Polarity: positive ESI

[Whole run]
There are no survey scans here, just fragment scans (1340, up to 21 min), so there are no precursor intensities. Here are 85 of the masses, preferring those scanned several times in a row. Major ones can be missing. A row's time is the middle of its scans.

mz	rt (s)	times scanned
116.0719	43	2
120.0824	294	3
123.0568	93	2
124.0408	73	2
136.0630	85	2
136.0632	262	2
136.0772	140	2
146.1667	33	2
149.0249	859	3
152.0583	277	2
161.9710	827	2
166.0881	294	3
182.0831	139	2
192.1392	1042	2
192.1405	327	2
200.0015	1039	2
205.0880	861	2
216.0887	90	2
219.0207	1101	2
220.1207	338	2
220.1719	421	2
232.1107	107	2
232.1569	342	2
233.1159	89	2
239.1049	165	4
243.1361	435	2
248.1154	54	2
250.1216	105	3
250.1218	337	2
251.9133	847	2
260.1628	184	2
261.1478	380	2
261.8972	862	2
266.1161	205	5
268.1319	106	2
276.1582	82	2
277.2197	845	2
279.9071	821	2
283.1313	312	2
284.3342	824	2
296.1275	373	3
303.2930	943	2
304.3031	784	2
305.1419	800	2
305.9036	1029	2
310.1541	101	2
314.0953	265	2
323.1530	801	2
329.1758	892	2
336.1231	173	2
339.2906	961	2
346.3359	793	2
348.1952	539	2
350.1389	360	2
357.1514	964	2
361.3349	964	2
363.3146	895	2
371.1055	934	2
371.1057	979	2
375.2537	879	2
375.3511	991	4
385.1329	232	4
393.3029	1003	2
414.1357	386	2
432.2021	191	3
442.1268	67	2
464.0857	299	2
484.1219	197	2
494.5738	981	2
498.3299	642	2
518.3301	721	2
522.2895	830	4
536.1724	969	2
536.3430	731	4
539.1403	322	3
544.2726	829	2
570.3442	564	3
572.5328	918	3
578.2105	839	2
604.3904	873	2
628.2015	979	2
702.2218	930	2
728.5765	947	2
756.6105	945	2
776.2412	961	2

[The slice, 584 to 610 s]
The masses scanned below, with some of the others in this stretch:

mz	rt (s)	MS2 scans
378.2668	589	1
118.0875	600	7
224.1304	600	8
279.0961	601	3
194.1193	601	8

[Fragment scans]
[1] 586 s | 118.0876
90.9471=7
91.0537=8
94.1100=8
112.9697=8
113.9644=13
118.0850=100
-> Tentative composition C5H12NO2+.

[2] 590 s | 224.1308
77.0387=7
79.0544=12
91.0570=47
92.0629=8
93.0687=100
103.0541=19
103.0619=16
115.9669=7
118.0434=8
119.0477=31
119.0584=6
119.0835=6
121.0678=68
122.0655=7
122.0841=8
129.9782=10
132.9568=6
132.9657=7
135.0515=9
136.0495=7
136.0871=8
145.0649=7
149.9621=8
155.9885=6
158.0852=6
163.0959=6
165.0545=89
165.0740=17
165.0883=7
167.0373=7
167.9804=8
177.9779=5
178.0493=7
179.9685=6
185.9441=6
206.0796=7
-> The ion is C12H18NO3+. Estimated probability 0.91.
Annotated peaks:
  77.0387 C6H5+
  79.0544 C6H7+
  93.0687 C7H9+
  103.0541 C8H7+
  119.0477 C8H7O+
  145.0649 C10H9O+
  165.0545 C9H9O3+

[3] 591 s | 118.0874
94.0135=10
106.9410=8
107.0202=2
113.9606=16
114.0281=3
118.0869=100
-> Tentative composition C5H12NO2+.

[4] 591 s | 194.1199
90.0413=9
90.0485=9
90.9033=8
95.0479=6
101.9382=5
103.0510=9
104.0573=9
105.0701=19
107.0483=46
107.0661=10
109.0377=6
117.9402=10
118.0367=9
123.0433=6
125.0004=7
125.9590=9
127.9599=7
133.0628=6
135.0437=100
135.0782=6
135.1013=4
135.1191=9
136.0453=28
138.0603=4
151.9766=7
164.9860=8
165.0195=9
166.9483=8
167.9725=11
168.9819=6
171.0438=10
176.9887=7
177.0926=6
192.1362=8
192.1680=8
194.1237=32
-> The ion is C11H16NO2+. Estimated probability 0.99.
Annotated peaks:
  95.0479 C6H7O+
  105.0701 C8H9+
  107.0483 C7H7O+
  123.0433 C7H7O2+
  135.0437 C8H7O2+
  177.0926 C11H13O2+

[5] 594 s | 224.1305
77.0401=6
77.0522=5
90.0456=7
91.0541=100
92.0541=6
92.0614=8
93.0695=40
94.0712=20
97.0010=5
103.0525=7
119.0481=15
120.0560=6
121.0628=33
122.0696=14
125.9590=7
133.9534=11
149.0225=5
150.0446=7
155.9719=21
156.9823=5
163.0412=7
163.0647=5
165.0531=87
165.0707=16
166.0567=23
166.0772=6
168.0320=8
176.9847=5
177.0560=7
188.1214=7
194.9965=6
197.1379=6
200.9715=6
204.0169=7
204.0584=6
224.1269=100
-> The ion is C12H18NO3+. Estimated probability 0.96.
Annotated peaks:
  77.0401 C6H5+
  91.0541 C7H7+
  93.0695 C7H9+
  103.0525 C8H7+
  119.0481 C8H7O+
  165.0531 C9H9O3+
  224.1269 C12H18NO3+ (precursor)

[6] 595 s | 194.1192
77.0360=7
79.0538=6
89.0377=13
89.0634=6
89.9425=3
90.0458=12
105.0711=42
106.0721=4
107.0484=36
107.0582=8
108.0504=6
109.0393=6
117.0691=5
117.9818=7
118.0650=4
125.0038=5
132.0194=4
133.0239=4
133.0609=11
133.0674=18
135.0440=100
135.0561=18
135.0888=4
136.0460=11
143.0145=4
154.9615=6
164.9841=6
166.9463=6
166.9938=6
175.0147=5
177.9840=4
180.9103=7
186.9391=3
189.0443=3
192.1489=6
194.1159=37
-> The ion is C11H16NO2+. Estimated probability 0.99.
Annotated peaks:
  79.0538 C6H7+
  89.0377 C7H5+
  105.0711 C8H9+
  107.0484 C7H7O+
  117.0691 C9H9+
  135.0440 C8H7O2+
  194.1159 C11H16NO2+ (precursor)

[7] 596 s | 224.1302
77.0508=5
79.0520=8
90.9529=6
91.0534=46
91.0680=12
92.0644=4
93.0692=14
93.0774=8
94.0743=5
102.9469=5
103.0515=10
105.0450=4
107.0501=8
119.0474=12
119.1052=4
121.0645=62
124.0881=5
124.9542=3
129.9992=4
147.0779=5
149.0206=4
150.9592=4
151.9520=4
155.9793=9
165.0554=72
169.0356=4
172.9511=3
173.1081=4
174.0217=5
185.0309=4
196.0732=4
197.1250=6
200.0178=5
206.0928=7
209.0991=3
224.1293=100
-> The ion is C12H18NO3+. Estimated probability 0.97.
Annotated peaks:
  91.0534 C7H7+
  93.0692 C7H9+
  107.0501 C7H7O+
  119.0474 C8H7O+
  119.1052 C6H15O2+
  121.0645 C8H9O+
  165.0554 C9H9O3+
  224.1293 C12H18NO3+ (precursor)

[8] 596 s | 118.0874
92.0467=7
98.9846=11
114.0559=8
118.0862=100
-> Tentative composition C5H12NO2+.

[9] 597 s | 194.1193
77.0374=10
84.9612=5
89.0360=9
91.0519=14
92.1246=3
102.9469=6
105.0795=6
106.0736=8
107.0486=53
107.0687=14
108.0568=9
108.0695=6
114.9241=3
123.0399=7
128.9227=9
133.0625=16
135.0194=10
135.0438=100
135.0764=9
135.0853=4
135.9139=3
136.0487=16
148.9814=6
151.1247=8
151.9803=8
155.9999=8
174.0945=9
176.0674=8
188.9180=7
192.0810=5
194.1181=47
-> The ion is C11H16NO2+. Estimated probability 0.99.
Annotated peaks:
  77.0374 C6H5+
  107.0486 C7H7O+
  135.0438 C8H7O2+
  194.1181 C11H16NO2+ (precursor)

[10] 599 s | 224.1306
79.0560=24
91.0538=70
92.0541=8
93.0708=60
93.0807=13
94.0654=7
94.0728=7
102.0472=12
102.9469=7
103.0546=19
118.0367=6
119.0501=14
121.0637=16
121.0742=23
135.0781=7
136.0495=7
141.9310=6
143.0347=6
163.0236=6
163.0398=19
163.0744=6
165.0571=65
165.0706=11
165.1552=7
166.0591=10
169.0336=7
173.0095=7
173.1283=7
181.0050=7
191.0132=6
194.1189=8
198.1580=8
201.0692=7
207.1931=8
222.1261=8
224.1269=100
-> The ion is C12H18NO3+. Estimated probability 0.91.
Annotated peaks:
  79.0560 C6H7+
  91.0538 C7H7+
  93.0708 C7H9+
  94.0654 C6H8N+
  103.0546 C8H7+
  119.0501 C8H7O+
  121.0637 C8H9O+
  163.0744 C10H11O2+
  194.1189 C11H16NO2+
  224.1269 C12H18NO3+ (precursor)

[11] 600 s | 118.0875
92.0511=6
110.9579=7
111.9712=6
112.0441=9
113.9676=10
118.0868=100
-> Tentative composition C5H12NO2+.

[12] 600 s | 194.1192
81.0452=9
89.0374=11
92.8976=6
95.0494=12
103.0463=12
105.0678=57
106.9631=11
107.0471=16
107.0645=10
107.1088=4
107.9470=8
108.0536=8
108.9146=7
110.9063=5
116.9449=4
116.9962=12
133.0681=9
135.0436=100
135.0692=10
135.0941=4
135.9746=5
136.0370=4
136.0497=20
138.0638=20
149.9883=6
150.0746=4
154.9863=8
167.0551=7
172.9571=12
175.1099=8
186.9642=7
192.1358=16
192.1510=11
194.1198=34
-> The ion is C11H16NO2+. Much of the strong signal is not assigned to this ion.

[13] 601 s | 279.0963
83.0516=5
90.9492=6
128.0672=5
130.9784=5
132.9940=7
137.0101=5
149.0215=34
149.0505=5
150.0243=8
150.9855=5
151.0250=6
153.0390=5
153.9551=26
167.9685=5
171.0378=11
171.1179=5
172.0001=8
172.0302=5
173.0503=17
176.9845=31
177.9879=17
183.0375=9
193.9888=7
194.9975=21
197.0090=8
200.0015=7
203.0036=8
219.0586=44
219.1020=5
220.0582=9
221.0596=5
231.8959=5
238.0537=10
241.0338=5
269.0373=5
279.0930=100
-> Tentative composition C18H16OP+. A better scan would help confirm this.

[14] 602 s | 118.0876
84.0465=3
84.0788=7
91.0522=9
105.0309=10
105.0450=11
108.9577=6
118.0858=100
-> Tentative composition C5H12NO2+.

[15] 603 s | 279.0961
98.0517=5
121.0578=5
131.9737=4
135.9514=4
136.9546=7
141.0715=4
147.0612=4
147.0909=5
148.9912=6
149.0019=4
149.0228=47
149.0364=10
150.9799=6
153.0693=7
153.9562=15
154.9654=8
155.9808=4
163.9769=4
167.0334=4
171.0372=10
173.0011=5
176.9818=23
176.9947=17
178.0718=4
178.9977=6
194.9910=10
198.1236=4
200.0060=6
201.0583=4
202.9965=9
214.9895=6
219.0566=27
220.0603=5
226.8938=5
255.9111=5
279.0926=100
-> Tentative composition C18H16OP+. A better scan would help confirm this. Much of the strong signal is not assigned to this ion.

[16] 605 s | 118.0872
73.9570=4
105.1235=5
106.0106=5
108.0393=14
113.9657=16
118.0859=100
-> Tentative composition C5H12NO2+.

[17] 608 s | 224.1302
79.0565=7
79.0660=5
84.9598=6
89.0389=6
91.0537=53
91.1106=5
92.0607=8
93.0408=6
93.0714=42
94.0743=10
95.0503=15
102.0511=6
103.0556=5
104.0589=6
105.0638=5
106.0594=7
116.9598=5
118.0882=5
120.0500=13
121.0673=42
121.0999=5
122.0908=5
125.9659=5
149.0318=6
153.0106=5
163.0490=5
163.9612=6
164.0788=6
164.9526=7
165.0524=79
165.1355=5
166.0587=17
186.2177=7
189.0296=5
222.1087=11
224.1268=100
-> Tentative composition C12H18NO3+.

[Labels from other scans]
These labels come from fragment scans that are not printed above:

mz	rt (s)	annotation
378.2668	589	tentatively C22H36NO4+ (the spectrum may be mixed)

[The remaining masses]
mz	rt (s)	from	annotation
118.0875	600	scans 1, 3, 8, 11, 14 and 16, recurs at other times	tentatively C5H12NO2+ (perhaps background, or a peak's tail)
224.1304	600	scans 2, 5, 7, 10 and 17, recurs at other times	C12H18NO3+ (perhaps background, or a peak's tail)
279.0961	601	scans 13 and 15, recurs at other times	tentatively C18H16OP+ (perhaps background, or a peak's tail)
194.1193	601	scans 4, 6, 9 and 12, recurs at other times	C11H16NO2+ (perhaps background, or a peak's tail)